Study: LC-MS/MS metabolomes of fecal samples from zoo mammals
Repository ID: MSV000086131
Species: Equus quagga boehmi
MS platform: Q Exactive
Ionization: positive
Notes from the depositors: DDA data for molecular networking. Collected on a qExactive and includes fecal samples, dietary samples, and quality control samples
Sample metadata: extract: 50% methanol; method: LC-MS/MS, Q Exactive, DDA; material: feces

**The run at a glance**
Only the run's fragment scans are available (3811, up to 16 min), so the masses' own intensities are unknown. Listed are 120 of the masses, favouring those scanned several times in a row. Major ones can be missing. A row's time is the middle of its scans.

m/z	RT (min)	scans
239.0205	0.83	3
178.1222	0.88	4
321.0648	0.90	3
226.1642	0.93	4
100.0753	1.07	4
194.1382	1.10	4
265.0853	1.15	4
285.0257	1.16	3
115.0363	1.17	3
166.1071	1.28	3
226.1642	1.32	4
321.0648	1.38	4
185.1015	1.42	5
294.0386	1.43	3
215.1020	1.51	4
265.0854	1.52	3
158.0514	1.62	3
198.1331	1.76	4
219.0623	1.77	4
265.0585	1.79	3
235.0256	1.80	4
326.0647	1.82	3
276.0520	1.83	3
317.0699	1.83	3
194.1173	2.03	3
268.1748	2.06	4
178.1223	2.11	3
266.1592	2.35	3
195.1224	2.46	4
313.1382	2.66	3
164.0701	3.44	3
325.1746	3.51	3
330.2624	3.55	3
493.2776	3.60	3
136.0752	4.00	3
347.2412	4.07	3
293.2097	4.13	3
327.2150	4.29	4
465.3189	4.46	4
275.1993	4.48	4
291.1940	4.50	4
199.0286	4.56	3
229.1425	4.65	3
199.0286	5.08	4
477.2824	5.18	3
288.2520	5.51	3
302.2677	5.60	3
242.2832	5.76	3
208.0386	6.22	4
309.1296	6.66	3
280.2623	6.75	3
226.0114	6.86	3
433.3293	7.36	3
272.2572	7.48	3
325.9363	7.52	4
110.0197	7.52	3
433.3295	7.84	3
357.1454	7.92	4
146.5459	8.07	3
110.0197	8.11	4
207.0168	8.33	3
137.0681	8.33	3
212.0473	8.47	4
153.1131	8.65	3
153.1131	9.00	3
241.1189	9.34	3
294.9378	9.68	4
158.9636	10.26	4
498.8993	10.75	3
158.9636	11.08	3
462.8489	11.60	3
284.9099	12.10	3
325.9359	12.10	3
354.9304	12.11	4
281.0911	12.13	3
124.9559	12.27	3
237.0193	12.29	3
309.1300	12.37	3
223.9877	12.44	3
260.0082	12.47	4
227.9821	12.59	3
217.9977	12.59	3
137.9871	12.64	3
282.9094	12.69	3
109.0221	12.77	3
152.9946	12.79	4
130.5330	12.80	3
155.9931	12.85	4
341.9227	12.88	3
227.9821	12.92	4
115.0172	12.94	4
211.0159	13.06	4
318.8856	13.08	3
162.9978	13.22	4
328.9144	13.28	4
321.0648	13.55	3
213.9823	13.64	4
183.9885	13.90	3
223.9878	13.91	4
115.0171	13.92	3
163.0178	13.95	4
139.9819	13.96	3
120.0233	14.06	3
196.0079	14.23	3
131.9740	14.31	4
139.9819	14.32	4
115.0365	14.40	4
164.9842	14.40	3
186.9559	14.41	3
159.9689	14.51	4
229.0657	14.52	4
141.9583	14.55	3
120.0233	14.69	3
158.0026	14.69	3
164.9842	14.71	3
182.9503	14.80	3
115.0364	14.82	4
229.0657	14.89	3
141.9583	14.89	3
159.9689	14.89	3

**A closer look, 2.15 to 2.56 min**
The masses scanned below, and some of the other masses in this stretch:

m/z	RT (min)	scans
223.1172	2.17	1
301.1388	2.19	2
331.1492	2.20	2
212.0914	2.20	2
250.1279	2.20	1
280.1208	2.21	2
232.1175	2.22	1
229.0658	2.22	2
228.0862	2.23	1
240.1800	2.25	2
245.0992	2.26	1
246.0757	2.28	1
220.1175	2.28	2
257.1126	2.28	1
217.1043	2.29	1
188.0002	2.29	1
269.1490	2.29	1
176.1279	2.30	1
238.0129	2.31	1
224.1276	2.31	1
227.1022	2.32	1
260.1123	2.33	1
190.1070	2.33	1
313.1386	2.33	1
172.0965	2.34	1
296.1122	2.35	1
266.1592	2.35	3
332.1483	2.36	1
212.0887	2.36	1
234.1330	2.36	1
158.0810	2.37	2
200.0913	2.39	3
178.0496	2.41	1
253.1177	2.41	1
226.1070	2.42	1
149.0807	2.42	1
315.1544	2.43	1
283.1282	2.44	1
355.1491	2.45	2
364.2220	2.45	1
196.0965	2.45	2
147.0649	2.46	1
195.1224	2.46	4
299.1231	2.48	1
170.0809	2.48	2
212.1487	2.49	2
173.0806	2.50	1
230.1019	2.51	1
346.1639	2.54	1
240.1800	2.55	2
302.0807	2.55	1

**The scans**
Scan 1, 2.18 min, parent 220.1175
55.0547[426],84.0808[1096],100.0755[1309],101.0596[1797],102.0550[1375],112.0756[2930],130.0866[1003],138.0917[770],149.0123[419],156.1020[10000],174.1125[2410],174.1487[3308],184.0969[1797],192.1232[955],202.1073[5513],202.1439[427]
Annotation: Ion C9H18NO5+, likely [M+H]+ of C9H17NO5; structure open.
Annotated peaks: 55.0547 = C4H7+; 84.0808 = C5H10N+; 100.0755 = C5H10NO+; 101.0596 = C5H9O2+; 102.0550 = C4H8NO2+; 112.0756 = C6H10NO+; 130.0866 = C6H12NO2+; 138.0917 = C8H12NO+; 156.1020 = C8H14NO2+; 174.1125 = C8H16NO3+; 184.0969 = C9H14NO3+; 192.1232 = C8H18NO4+; 202.1073 = C9H16NO4+

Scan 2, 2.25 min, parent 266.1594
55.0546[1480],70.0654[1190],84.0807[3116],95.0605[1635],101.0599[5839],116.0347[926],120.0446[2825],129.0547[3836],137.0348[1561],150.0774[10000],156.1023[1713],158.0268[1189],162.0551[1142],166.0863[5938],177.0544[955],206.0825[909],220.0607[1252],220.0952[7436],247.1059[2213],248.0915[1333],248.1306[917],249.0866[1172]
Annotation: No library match. No formula scored well. Low-mass fragments fit 150.0774 C6H8N5+, 101.0599 C5H9O2+, 95.0605 C5H7N2+, 84.0807 C5H10N+, 70.0654 C4H8N+, 55.0546 C4H7+. Possible markers: 84.0807 (lysine or pipecolate immonium).

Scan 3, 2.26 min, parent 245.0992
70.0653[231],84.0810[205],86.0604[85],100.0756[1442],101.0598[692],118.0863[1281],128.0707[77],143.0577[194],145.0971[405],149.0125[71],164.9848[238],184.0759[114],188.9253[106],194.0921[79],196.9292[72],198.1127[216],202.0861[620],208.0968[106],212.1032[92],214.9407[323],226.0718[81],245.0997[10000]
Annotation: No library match. No formula scored well. Low-mass fragments fit 128.0707 C6H10NO2+, 101.0598 C5H9O2+, 100.0756 C5H10NO+, 84.0810 C5H10N+, 70.0653 C4H8N+. Possible markers: 70.0653 (proline immonium).

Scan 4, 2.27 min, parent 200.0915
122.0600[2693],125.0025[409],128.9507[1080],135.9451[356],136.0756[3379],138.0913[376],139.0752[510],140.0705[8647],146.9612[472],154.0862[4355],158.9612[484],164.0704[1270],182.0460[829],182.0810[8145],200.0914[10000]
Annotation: Composition C9H14NO4+; not identified further.
Annotated peaks: 122.0600 = C7H8NO+; 136.0756 = C8H10NO+; 138.0913 = C8H12NO+; 139.0752 = C8H11O2+; 140.0705 = C7H10NO2+; 154.0862 = C8H12NO2+; 164.0704 = C9H10NO2+; 182.0810 = C9H12NO3+; 200.0914 = C9H14NO4+ (precursor)

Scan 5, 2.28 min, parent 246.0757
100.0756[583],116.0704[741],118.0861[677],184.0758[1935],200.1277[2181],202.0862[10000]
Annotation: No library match. Formula candidates: C13H12NO4+ 0.52. If right, neutral C13H11NO4, [M+H]+. Under C13H12NO4+: assigned ions: 202.0862 C12H12NO2+, 184.0758 C12H10NO+. Neutral losses: CO2 to 202.0862.

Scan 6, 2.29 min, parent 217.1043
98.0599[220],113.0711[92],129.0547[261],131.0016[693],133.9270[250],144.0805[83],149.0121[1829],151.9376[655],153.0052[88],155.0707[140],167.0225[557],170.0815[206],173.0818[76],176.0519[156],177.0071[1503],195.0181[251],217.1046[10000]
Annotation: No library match. No formula scored well. Low-mass fragments fit 170.0815 C8H12NO3+, 113.0711 C5H9N2O+, 98.0599 C5H8NO+.

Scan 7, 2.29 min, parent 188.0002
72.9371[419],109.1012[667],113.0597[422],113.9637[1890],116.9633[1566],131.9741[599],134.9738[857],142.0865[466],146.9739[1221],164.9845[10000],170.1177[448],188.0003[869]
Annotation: Likely inorganic or metal-containing ion.

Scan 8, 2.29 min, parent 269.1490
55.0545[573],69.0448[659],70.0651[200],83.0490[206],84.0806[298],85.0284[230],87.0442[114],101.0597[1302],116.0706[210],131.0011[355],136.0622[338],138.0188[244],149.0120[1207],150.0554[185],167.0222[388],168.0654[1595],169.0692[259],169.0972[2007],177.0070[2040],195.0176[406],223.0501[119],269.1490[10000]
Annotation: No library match. No formula scored well. Low-mass fragments fit 169.0972 C8H13N2O2+, 168.0654 C8H10NO3+, 116.0706 C5H10NO2+, 101.0597 C5H9O2+, 87.0442 C4H7O2+, 85.0284 C4H5O2+, 84.0806 C5H10N+, 83.0490 C5H7O+, 70.0651 C4H8N+, 69.0448 C3H5N2+, 55.0545 C4H7+.

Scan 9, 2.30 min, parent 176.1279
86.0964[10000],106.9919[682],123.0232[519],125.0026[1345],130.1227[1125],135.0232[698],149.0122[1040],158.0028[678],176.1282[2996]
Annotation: Ion C8H18NO3+, likely [M+H]+ of C8H17NO3; structure open.
Annotated peaks: 86.0964 = C5H12N+; 130.1227 = C7H16NO+; 176.1282 = C8H18NO3+ (precursor)
Chance of each structure for C8H17NO3 [M+H]+: 2-hydroxyethyl 2-amino-4-methylpentanoate, CC(C)CC(N)C(=O)OCCO: 40%; CCC(C)C(N)C(=O)OCCO (in silico): 6%; none of these: 54%

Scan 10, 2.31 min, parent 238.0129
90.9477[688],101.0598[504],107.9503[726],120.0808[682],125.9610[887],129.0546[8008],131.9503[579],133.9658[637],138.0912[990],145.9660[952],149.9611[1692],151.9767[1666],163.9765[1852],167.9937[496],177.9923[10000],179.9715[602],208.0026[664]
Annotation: Likely inorganic or metal-containing ion.

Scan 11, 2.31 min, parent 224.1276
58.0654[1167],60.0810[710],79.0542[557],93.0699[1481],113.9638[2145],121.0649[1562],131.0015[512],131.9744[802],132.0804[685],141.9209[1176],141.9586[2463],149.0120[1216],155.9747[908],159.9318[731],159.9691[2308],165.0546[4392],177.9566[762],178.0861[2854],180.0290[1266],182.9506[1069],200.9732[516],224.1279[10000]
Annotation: Composition C12H18NO3+; not identified further. This scan alone may not settle the call.

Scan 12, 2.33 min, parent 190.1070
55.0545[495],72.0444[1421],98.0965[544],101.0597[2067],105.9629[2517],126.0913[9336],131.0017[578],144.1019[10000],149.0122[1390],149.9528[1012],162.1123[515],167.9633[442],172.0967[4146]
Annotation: Composition C8H16NO4+; not identified further.
Annotated peaks: 55.0545 = C4H7+; 72.0444 = C3H6NO+; 98.0965 = C6H12N+; 101.0597 = C5H9O2+; 126.0913 = C7H12NO+; 144.1019 = C7H14NO2+; 162.1123 = C7H16NO3+; 172.0967 = C8H14NO3+

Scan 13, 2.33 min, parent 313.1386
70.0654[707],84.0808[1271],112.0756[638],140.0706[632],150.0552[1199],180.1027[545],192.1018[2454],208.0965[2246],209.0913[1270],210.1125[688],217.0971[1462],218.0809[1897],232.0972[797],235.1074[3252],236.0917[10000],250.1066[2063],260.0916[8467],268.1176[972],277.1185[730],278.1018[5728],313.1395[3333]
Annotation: Composition C14H21N2O6+; not identified further.
Annotated peaks: 70.0654 = C4H8N+; 84.0808 = C5H10N+; 112.0756 = C6H10NO+; 140.0706 = C7H10NO2+; 150.0552 = C8H8NO2+; 180.1027 = C10H14NO2+; 192.1018 = C11H14NO2+; 208.0965 = C11H14NO3+; 209.0913 = C10H13N2O3+; 210.1125 = C11H16NO3+; 217.0971 = C12H13N2O2+; 218.0809 = C12H12NO3+; 232.0972 = C13H14NO3+; 235.1074 = C12H15N2O3+; 236.0917 = C12H14NO4+; 250.1066 = C13H16NO4+; 260.0916 = C14H14NO4+; 268.1176 = C13H18NO5+; 277.1185 = C14H17N2O4+; 278.1018 = C14H16NO5+; 313.1395 = C14H21N2O6+ (precursor)

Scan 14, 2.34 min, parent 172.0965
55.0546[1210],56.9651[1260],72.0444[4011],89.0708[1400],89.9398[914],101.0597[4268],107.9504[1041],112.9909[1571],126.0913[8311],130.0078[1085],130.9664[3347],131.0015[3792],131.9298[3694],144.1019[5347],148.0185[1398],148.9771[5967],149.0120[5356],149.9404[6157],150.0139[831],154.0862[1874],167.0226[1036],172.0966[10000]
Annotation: Composition C8H14NO3+; not identified further. This scan alone may not settle the call. Some main peaks are unassigned, so the spectrum may be mixed.

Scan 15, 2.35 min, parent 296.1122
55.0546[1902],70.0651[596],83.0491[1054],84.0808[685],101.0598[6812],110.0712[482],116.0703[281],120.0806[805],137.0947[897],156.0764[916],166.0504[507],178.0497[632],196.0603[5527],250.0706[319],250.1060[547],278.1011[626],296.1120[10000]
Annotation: Ion C14H18NO6+, likely [M+H]+ of C14H17NO6; structure open.
Annotated peaks: 55.0546 = C4H7+; 70.0651 = C4H8N+; 83.0491 = C5H7O+; 84.0808 = C5H10N+; 101.0598 = C5H9O2+; 116.0703 = C5H10NO2+; 120.0806 = C8H10N+; 166.0504 = C8H8NO3+; 178.0497 = C9H8NO3+; 196.0603 = C9H10NO4+; 250.0706 = C12H12NO5+; 296.1120 = C14H18NO6+ (precursor)

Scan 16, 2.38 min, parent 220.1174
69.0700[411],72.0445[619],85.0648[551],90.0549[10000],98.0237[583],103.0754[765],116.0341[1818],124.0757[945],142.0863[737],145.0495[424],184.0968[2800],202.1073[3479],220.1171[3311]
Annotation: [M+H]+ of pantothenic acid (C9H17NO5); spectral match. CC(C)(CO)C(O)C(=O)NCCC(=O)O.
Annotated peaks: 69.0700 = C5H9+; 72.0445 = C3H6NO+; 85.0648 = C5H9O+; 90.0549 = C3H8NO2+; 98.0237 = C4H4NO2+; 103.0754 = C5H11O2+; 116.0341 = C4H6NO3+; 124.0757 = C7H10NO+; 142.0863 = C7H12NO2+; 184.0968 = C9H14NO3+; 202.1073 = C9H16NO4+; 220.1171 = C9H18NO5+ (precursor)

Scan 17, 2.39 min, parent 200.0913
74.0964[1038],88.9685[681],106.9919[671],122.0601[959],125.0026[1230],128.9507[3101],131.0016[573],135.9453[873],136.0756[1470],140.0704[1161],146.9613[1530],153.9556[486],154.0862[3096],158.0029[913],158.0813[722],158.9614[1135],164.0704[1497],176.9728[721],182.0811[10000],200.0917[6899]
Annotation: Composition C9H14NO4+; not identified further.
Annotated peaks: 122.0601 = C7H8NO+; 136.0756 = C8H10NO+; 140.0704 = C7H10NO2+; 154.0862 = C8H12NO2+; 158.0813 = C7H12NO3+; 164.0704 = C9H10NO2+; 182.0811 = C9H12NO3+; 200.0917 = C9H14NO4+ (precursor)

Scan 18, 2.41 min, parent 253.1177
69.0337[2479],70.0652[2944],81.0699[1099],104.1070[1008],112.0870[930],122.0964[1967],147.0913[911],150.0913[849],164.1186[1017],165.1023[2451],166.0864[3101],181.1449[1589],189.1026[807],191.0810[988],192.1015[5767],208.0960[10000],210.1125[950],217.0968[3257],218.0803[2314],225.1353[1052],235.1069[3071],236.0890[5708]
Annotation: Composition C12H17N2O4+; not identified further.
Annotated peaks: 69.0337 = C4H5O+; 70.0652 = C4H8N+; 81.0699 = C6H9+; 122.0964 = C8H12N+; 147.0913 = C9H11N2+; 150.0913 = C9H12NO+; 164.1186 = C11H16O+•; 165.1023 = C9H13N2O+; 166.0864 = C9H12NO2+; 189.1026 = C11H13N2O+; 191.0810 = C10H11N2O2+; 192.1015 = C11H14NO2+; 208.0960 = C11H14NO3+; 210.1125 = C11H16NO3+; 217.0968 = C12H13N2O2+; 218.0803 = C12H12NO3+; 235.1069 = C12H15N2O3+

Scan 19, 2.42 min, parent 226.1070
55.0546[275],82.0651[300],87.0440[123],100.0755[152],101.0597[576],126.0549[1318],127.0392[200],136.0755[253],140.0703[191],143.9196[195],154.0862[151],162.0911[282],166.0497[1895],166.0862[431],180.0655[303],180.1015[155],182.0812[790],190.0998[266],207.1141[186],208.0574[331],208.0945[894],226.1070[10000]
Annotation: Composition C11H16NO4+; not identified further.
Annotated peaks: 55.0546 = C4H7+; 82.0651 = C5H8N+; 87.0440 = C4H7O2+; 100.0755 = C5H10NO+; 101.0597 = C5H9O2+; 126.0549 = C6H8NO2+; 127.0392 = C6H7O3+; 136.0755 = C8H10NO+; 140.0703 = C7H10NO2+; 154.0862 = C8H12NO2+; 162.0911 = C10H12NO+; 166.0497 = C8H8NO3+; 166.0862 = C9H12NO2+; 180.0655 = C9H10NO3+; 180.1015 = C10H14NO2+; 182.0812 = C9H12NO3+; 226.1070 = C11H16NO4+ (precursor)

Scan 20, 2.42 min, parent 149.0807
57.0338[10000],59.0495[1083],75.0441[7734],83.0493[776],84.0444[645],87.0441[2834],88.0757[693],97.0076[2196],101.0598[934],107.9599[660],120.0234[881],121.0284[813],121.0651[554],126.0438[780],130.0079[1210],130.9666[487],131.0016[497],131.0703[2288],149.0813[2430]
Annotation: Composition C6H13O4+; not identified further.
Annotated peaks: 57.0338 = C3H5O+; 59.0495 = C3H7O+; 75.0441 = C3H7O2+; 83.0493 = C5H7O+; 87.0441 = C4H7O2+; 101.0598 = C5H9O2+; 131.0703 = C6H11O3+; 149.0813 = C6H13O4+ (precursor)

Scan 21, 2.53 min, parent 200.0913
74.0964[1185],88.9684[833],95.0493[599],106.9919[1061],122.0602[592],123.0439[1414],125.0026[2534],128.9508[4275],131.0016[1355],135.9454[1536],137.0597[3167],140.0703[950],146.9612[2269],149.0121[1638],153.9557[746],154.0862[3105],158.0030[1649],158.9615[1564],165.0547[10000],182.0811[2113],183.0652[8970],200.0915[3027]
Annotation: Ion formula probably C9H14NO4+.
Annotated peaks: 95.0493 = C6H7O+; 122.0602 = C7H8NO+; 123.0439 = C7H7O2+; 137.0597 = C8H9O2+; 140.0703 = C7H10NO2+; 154.0862 = C8H12NO2+; 165.0547 = C9H9O3+; 182.0811 = C9H12NO3+; 183.0652 = C9H11O4+; 200.0915 = C9H14NO4+ (precursor)

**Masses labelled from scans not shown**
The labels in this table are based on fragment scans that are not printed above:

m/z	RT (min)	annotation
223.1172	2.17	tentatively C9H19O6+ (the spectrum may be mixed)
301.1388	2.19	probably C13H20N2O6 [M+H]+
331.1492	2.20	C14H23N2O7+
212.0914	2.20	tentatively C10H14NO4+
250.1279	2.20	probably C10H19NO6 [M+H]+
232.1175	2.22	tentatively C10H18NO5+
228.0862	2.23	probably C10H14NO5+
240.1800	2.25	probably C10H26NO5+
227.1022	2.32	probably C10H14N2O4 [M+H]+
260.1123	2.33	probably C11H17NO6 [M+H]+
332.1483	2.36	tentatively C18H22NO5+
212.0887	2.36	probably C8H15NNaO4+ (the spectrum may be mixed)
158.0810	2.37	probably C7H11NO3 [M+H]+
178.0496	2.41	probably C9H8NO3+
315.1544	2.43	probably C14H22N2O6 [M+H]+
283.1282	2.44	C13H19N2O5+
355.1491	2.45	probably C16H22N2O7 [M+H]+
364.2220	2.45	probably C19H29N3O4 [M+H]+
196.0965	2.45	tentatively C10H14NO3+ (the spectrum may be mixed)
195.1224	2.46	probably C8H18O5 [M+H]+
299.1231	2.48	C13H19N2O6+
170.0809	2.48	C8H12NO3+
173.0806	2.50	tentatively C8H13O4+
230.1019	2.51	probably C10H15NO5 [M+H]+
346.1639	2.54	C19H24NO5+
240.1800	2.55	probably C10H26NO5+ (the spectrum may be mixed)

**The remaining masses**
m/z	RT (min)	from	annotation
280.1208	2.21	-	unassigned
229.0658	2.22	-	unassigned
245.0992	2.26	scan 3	unassigned
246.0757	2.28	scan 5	unassigned
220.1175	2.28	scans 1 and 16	putatively pantothenic acid, C9H17NO5 [M+H]+
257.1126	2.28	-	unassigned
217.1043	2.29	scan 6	unassigned
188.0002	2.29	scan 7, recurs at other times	probably an inorganic or metal-containing ion (perhaps background, or a peak's tail)
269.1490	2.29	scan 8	unassigned
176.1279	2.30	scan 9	probably C8H17NO3 [M+H]+
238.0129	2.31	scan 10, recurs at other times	probably an inorganic or metal-containing ion (perhaps background, or a peak's tail)
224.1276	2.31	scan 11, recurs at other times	probably C12H18NO3+ (perhaps background, or a peak's tail)
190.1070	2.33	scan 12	C8H16NO4+
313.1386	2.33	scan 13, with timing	probably [M+NH4]+ of the molecule that gives 296.1122 (C14H17NO6)
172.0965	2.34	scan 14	probably C8H14NO3+ (the spectrum may be mixed)
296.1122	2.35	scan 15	probably C14H17NO6 [M+H]+
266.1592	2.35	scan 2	unassigned
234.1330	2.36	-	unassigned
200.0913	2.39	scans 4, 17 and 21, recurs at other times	C9H14NO4+ (perhaps background, or a peak's tail)
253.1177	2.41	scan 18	C12H17N2O4+
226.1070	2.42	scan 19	C11H16NO4+
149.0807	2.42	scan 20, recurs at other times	C6H13O4+ (perhaps background, or a peak's tail)
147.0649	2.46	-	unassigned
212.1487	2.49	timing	probably [M+NH4]+ of the molecule that gives 195.1224 (C8H18O5)
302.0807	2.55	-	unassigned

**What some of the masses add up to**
- At 2.35 min, 2 masses probably come from one molecule, C14H17NO6: 296.1122 [M+H]+ and 313.1386 [M+NH4]+.
- At 2.46 min, 2 masses probably come from one molecule, C8H18O5: 195.1224 [M+H]+ and 212.1487 [M+NH4]+.